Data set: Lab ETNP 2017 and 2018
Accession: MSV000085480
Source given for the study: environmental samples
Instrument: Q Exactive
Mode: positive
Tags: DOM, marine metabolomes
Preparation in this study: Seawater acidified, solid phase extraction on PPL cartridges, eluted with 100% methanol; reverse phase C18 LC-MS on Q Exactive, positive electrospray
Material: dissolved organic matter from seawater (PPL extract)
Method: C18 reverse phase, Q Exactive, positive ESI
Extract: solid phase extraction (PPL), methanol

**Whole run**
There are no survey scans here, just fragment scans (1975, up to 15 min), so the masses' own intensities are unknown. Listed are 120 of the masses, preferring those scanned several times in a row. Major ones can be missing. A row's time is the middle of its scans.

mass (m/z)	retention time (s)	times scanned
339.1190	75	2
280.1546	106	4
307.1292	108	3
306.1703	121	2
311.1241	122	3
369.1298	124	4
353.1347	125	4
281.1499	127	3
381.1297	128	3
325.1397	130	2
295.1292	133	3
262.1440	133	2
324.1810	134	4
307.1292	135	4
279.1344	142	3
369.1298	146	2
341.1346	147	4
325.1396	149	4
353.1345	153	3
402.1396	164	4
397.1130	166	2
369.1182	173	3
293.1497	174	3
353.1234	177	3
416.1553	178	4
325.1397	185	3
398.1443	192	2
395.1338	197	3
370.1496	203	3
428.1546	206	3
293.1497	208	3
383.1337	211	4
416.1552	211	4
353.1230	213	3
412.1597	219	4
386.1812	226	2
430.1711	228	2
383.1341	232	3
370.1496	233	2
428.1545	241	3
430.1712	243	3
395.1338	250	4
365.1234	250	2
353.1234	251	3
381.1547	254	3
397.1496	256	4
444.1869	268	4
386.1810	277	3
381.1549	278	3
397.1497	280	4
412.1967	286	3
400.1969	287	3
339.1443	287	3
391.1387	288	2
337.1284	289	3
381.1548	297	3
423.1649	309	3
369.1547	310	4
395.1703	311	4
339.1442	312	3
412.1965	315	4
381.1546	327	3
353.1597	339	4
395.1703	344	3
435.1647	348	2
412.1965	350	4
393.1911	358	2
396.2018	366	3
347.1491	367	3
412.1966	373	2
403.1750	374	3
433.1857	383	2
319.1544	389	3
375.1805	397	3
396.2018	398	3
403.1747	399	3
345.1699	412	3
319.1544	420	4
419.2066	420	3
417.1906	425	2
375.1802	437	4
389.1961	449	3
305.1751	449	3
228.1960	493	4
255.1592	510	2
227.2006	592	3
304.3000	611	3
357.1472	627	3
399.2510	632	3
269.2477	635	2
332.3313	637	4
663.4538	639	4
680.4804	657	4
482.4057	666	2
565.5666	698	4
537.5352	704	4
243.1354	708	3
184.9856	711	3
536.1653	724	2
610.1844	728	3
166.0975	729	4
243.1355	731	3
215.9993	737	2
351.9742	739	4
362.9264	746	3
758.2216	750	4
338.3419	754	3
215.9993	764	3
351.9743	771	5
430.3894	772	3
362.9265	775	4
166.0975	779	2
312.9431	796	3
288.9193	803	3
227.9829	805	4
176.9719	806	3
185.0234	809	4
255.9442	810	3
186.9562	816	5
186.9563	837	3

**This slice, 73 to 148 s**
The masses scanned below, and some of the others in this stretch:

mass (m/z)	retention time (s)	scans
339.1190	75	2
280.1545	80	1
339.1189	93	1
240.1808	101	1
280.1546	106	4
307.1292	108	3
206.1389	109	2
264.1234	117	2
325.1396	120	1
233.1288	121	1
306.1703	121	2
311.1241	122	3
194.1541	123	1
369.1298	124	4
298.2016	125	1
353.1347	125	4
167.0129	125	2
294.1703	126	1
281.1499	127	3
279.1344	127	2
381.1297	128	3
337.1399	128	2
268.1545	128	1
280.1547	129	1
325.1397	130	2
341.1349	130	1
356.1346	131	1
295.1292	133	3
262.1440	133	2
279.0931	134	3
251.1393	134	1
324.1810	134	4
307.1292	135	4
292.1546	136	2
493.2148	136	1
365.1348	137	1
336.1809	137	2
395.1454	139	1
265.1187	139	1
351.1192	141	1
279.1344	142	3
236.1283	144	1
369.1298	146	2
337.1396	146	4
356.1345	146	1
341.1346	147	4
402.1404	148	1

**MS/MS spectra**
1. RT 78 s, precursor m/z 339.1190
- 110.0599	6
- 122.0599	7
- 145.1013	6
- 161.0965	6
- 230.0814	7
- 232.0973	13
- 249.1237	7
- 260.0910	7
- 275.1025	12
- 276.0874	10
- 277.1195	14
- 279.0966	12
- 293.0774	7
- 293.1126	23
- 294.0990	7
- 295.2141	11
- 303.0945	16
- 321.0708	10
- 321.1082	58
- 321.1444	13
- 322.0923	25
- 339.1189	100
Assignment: Ion C15H19N2O7+, likely [M+H]+ of C15H18N2O7; structure open. (p = 0.85).
Annotated peaks:
- 339.1189 precursor
- 322.0923 C15H16NO7+
- 321.1082 C15H17N2O6+
- 293.1126 C14H17N2O5+
- 293.0774 C13H13N2O6+
- 277.1195 C14H17N2O4+
- 276.0874 C14H14NO5+
- 275.1025 C14H15N2O4+
- 249.1237 C13H17N2O3+
- 232.0973 C13H14NO3+
- 230.0814 C13H12NO3+
- 161.0965 C11H13O+
- 145.1013 C11H13+
- 122.0599 C7H8NO+
- 110.0599 C6H8NO+

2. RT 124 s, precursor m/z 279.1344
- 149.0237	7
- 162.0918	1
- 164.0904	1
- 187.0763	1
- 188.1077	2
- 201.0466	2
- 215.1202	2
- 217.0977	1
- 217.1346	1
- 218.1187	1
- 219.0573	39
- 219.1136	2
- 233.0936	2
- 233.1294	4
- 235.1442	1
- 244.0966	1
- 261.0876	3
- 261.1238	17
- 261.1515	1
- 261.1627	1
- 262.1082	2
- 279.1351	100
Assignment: Composition C14H19N2O4+; not identified further. A better scan would help confirm this.

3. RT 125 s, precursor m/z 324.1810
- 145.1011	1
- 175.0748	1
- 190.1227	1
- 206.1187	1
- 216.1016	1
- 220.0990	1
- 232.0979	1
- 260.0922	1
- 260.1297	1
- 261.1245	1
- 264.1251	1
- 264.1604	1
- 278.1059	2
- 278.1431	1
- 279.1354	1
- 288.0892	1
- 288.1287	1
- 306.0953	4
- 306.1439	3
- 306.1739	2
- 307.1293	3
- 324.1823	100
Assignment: Ion formula probably C17H26NO5+. A better scan would help confirm this.

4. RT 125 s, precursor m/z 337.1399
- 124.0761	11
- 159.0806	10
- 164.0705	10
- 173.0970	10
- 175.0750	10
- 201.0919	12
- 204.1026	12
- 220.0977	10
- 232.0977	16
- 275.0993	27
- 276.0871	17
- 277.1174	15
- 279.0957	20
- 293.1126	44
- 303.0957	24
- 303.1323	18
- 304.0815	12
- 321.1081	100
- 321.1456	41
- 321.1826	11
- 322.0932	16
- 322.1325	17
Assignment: Ion formula probably C16H21N2O6+. A better scan would help confirm this. (p = 0.83).
Annotated peaks:
- 321.1081 C15H17N2O6+
- 293.1126 C14H17N2O5+
- 276.0871 C14H14NO5+
- 232.0977 C13H14NO3+
- 220.0977 C12H14NO3+
- 204.1026 C12H14NO2+
- 201.0919 C13H13O2+
- 175.0750 C11H11O2+
- 173.0970 C12H13O+
- 164.0705 C9H10NO2+
- 159.0806 C11H11O+
- 124.0761 C7H10NO+

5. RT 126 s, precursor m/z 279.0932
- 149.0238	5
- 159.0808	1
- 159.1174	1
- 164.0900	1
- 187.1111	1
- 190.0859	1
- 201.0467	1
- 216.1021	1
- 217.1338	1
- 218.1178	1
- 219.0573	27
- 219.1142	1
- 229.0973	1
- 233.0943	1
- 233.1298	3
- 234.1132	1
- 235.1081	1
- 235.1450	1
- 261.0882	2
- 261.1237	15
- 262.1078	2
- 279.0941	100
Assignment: Ion formula probably C18H16OP+.

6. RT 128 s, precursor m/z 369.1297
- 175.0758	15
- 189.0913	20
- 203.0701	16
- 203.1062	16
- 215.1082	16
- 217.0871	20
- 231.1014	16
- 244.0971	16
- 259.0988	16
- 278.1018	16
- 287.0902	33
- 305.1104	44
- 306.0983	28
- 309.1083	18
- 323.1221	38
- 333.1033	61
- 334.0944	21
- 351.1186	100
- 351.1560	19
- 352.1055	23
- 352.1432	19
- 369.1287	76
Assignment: Composition C16H21N2O8+; not identified further. A better scan would help confirm this. (p = 0.91).
Annotated peaks:
- 369.1287 precursor
- 351.1186 C16H19N2O7+
- 309.1083 C14H17N2O6+
- 306.0983 C15H16NO6+
- 305.1104 C12H19NO8+•
- 278.1018 C14H16NO5+
- 244.0971 C14H14NO3+
- 231.1014 C14H15O3+
- 217.0871 C13H13O3+
- 203.1062 C13H15O2+
- 203.0701 C12H11O3+
- 189.0913 C12H13O2+
- 175.0758 C11H11O2+

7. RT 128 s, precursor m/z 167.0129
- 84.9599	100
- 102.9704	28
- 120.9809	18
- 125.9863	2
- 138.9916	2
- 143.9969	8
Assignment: Reads as inorganic or metal-containing ion. (p = 0.80)

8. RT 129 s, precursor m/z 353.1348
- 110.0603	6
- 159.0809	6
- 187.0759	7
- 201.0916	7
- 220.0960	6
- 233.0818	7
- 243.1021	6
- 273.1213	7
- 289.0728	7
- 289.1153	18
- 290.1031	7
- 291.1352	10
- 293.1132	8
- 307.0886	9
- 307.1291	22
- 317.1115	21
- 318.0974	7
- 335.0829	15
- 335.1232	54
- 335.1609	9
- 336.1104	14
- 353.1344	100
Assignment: Ion formula probably C16H21N2O7+. (p = 0.60).
Annotated peaks:
- 353.1344 precursor
- 335.1232 C16H19N2O6+
- 318.0974 C16H16NO6+
- 307.1291 C15H19N2O5+
- 293.1132 C14H17N2O5+
- 291.1352 C15H19N2O4+
- 290.1031 C15H16NO5+
- 289.1153 C12H19NO7+•
- 273.1213 C12H19NO6+•
- 243.1021 C15H15O3+
- 233.0818 C13H13O4+
- 201.0916 C13H13O2+
- 187.0759 C12H11O2+
- 159.0809 C11H11O+
- 110.0603 C6H8NO+

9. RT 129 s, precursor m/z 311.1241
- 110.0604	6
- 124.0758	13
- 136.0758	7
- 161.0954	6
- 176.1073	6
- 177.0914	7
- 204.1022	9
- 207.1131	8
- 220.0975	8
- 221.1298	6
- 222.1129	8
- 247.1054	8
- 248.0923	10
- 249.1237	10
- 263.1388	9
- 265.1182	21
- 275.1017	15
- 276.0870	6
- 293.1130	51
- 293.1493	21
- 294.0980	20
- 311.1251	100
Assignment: Ion C14H19N2O6+, likely [M+H]+ of C14H18N2O6; structure open. (p = 0.85).
Annotated peaks:
- 311.1251 precursor
- 294.0980 C14H16NO6+
- 293.1130 C14H17N2O5+
- 276.0870 C14H14NO5+
- 265.1182 C13H17N2O4+
- 249.1237 C13H17N2O3+
- 248.0923 C13H14NO4+
- 222.1129 C12H16NO3+
- 220.0975 C12H14NO3+
- 207.1131 C11H15N2O2+
- 204.1022 C12H14NO2+
- 177.0914 C11H13O2+
- 176.1073 C11H14NO+
- 161.0954 C11H13O+
- 136.0758 C8H10NO+
- 124.0758 C7H10NO+
- 110.0604 C6H8NO+

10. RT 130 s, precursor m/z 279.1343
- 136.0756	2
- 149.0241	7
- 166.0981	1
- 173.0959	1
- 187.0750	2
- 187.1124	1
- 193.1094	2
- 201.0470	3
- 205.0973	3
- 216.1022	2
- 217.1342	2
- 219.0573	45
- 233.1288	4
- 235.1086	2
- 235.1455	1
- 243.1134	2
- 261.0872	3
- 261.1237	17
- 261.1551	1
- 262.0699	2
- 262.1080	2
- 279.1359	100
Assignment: Ion formula probably C14H19N2O4+. A better scan would help confirm this.

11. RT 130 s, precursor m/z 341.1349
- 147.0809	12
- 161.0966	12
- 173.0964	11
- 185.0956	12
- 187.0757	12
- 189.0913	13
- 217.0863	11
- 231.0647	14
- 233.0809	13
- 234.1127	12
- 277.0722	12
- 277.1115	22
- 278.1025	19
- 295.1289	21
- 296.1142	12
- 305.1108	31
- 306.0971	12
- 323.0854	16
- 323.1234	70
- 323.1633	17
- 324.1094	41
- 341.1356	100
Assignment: Composition C15H21N2O7+; not identified further. A better scan would help confirm this. (p = 0.96).
Annotated peaks:
- 341.1356 precursor
- 323.1234 C15H19N2O6+
- 306.0971 C15H16NO6+
- 295.1289 C14H19N2O5+
- 278.1025 C14H16NO5+
- 234.1127 C13H16NO3+
- 233.0809 C13H13O4+
- 231.0647 C13H11O4+
- 217.0863 C13H13O3+
- 189.0913 C12H13O2+
- 187.0757 C12H11O2+
- 185.0956 C13H13O+
- 173.0964 C12H13O+
- 161.0966 C11H13O+
- 147.0809 C10H11O+

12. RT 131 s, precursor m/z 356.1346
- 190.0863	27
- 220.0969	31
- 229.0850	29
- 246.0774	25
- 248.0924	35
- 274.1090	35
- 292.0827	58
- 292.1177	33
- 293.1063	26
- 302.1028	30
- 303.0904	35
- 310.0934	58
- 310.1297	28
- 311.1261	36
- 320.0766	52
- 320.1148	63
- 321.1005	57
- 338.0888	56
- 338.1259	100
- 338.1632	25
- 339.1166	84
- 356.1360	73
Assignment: Ion formula probably C16H22NO8+.

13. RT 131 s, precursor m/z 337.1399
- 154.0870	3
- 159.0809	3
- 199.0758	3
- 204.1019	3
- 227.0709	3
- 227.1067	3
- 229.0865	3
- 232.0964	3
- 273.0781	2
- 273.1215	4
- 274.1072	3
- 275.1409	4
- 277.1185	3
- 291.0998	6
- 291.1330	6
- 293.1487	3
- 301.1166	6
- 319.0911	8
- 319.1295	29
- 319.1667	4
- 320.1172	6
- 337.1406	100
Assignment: Ion formula probably C16H21N2O6+. (p = 0.85).
Annotated peaks:
- 337.1406 precursor
- 319.1295 C16H19N2O5+
- 277.1185 C14H17N2O4+
- 274.1072 C15H16NO4+
- 273.1215 C12H19NO6+•
- 232.0964 C13H14NO3+
- 229.0865 C14H13O3+
- 227.1067 C15H15O2+
- 227.0709 C14H11O3+
- 204.1019 C12H14NO2+
- 199.0758 C13H11O2+
- 159.0809 C11H11O+
- 154.0870 C8H12NO2+

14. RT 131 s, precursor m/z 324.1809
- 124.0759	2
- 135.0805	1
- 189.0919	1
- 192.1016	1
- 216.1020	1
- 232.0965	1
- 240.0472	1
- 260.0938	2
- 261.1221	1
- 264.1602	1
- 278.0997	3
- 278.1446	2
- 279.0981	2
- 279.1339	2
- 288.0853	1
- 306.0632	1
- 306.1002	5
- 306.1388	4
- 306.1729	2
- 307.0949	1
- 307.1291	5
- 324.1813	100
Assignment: Ion formula probably C17H26NO5+. A better scan would help confirm this.

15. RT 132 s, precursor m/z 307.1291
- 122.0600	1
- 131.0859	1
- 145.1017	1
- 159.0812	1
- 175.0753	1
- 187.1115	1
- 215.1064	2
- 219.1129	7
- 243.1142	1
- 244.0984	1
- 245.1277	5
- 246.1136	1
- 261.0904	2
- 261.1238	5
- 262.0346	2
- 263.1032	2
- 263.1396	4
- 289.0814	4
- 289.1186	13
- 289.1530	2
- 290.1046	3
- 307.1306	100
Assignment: Ion formula probably C15H19N2O5+. (p = 0.89).
Annotated peaks:
- 307.1306 precursor
- 289.1186 C15H17N2O4+
- 263.1396 C14H19N2O3+
- 263.1032 C13H15N2O4+
- 261.1238 C14H17N2O3+
- 246.1136 C14H16NO3+
- 245.1277 C14H17N2O2+
- 219.1129 C12H15N2O2+
- 215.1064 C14H15O2+
- 187.1115 C13H15O+
- 175.0753 C11H11O2+
- 159.0812 C11H11O+
- 145.1017 C11H13+
- 131.0859 C10H11+
- 122.0600 C7H8NO+

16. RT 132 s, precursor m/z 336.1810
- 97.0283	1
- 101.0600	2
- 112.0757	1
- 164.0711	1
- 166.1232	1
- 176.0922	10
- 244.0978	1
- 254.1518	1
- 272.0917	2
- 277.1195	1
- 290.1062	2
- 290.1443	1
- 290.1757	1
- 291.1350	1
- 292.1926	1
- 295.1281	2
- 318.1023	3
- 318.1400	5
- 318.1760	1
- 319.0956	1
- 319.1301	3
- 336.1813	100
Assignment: Ion formula probably C18H26NO5+. A better scan would help confirm this.

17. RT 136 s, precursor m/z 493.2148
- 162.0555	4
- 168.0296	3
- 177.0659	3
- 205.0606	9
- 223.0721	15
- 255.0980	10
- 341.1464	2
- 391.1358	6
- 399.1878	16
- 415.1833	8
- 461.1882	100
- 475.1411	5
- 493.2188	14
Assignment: Precursor loses CH4O to 461.1882. Formula candidates: C19H33N4O11+, score 0.14. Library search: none.

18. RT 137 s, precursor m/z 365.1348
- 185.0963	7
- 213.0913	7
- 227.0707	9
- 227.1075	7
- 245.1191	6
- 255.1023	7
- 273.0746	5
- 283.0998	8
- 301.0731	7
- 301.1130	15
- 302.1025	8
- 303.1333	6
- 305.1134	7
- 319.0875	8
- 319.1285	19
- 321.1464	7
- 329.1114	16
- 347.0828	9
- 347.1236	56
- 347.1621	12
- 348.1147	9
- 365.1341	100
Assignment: Composition C17H21N2O7+; not identified further. A better scan would help confirm this. (p = 0.94).
Annotated peaks:
- 365.1341 precursor
- 347.1236 C17H19N2O6+
- 319.1285 C16H19N2O5+
- 305.1134 C15H17N2O5+
- 303.1333 C16H19N2O4+
- 302.1025 C16H16NO5+
- 255.1023 C16H15O3+
- 227.1075 C15H15O2+
- 227.0707 C14H11O3+
- 213.0913 C14H13O2+
- 185.0963 C13H13O+

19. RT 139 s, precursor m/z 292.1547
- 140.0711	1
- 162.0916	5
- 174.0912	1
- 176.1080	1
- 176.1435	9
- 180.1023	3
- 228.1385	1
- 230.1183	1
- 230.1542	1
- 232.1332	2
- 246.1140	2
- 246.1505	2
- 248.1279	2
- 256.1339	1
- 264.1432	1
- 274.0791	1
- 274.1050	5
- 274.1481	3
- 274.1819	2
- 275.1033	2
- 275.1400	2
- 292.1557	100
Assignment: Ion C16H22NO4+, likely [M+H]+ of C16H21NO4; structure open. (p = 0.71).
Annotated peaks:
- 292.1557 precursor
- 256.1339 C16H18NO2+
- 248.1279 C14H18NO3+
- 232.1332 C14H18NO2+
- 230.1542 C15H20NO+
- 230.1183 C14H16NO2+
- 228.1385 C15H18NO+
- 180.1023 C10H14NO2+
- 176.1435 C12H18N+
- 176.1080 C11H14NO+
- 174.0912 C11H12NO+
- 162.0916 C10H12NO+
- 140.0711 C7H10NO2+

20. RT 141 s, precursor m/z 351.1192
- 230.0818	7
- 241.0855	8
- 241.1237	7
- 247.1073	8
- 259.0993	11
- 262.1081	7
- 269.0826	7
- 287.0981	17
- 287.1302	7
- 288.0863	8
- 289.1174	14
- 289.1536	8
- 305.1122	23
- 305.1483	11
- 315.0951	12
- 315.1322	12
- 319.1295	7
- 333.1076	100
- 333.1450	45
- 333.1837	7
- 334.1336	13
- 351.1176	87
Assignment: Ion formula probably C16H19N2O7+. This ion alone may not settle the call.

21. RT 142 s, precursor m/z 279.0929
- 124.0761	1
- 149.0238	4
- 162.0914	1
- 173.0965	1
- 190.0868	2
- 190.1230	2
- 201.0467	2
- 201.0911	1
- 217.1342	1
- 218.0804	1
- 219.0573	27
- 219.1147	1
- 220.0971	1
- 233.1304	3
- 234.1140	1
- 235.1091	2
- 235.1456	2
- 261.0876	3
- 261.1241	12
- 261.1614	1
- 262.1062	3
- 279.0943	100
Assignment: Ion formula probably C18H16OP+.

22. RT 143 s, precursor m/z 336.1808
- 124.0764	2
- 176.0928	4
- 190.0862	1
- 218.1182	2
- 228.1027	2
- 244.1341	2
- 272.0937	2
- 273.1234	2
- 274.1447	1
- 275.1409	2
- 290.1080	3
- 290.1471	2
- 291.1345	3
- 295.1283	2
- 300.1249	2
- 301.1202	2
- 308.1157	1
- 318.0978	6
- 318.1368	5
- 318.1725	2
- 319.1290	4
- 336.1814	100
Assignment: Ion formula probably C18H26NO5+.

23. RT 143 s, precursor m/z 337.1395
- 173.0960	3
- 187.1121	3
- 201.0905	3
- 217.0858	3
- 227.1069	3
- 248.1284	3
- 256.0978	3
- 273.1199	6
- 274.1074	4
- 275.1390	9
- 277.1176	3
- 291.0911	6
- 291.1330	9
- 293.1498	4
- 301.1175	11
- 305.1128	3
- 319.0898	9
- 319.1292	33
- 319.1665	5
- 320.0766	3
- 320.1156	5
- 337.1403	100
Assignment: Ion formula probably C16H21N2O6+. (p = 0.85).
Annotated peaks:
- 337.1403 precursor
- 319.1292 C16H19N2O5+
- 305.1128 C15H17N2O5+
- 293.1498 C15H21N2O4+
- 277.1176 C14H17N2O4+
- 275.1390 C15H19N2O3+
- 274.1074 C15H16NO4+
- 256.0978 C15H14NO3+
- 248.1284 C14H18NO3+
- 227.1069 C15H15O2+
- 217.0858 C13H13O3+
- 201.0905 C13H13O2+
- 187.1121 C13H15O+
- 173.0960 C12H13O+

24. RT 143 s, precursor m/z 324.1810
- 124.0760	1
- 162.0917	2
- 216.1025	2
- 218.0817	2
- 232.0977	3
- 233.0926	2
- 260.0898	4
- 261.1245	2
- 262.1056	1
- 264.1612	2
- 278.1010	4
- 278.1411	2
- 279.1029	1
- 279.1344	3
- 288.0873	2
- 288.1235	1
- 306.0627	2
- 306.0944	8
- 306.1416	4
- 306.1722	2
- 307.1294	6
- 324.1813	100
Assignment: Ion formula probably C17H26NO5+. A better scan would help confirm this.

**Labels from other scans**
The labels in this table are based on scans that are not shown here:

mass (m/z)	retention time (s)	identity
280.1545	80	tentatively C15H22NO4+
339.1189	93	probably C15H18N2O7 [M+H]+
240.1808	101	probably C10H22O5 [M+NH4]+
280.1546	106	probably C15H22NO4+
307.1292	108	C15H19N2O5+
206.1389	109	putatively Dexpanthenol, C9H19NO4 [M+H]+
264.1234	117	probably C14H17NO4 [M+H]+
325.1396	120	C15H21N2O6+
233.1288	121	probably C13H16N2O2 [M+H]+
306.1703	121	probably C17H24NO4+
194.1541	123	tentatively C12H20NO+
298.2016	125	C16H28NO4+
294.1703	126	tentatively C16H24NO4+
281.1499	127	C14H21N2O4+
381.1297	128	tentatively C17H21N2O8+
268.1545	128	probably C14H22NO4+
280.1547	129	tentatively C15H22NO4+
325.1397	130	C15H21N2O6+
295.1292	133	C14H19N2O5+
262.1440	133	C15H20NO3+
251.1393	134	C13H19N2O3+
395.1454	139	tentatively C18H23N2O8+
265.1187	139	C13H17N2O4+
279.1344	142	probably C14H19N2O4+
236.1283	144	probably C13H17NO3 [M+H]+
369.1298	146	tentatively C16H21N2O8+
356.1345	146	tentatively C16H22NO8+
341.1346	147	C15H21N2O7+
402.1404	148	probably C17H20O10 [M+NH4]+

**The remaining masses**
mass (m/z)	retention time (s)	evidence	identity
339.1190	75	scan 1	probably C15H18N2O7 [M+H]+
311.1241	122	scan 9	probably C14H18N2O6 [M+H]+
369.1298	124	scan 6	probably C16H21N2O8+
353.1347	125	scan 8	tentatively C16H21N2O7+
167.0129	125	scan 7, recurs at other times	probably an inorganic or metal-containing ion (perhaps background, or a peak's tail)
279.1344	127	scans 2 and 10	probably C14H19N2O4+
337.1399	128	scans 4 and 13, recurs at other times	tentatively C16H21N2O6+ (perhaps background, or a peak's tail)
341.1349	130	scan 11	probably C15H21N2O7+
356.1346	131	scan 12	tentatively C16H22NO8+
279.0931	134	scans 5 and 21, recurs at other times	tentatively C18H16OP+ (perhaps background, or a peak's tail)
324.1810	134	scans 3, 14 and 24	tentatively C17H26NO5+
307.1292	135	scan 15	tentatively C15H19N2O5+
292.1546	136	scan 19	probably C16H21NO4 [M+H]+
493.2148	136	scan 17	unlabelled
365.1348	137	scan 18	probably C17H21N2O7+
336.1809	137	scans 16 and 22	tentatively C18H26NO5+
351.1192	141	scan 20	tentatively C16H19N2O7+
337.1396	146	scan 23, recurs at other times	tentatively C16H21N2O6+ (perhaps background, or a peak's tail)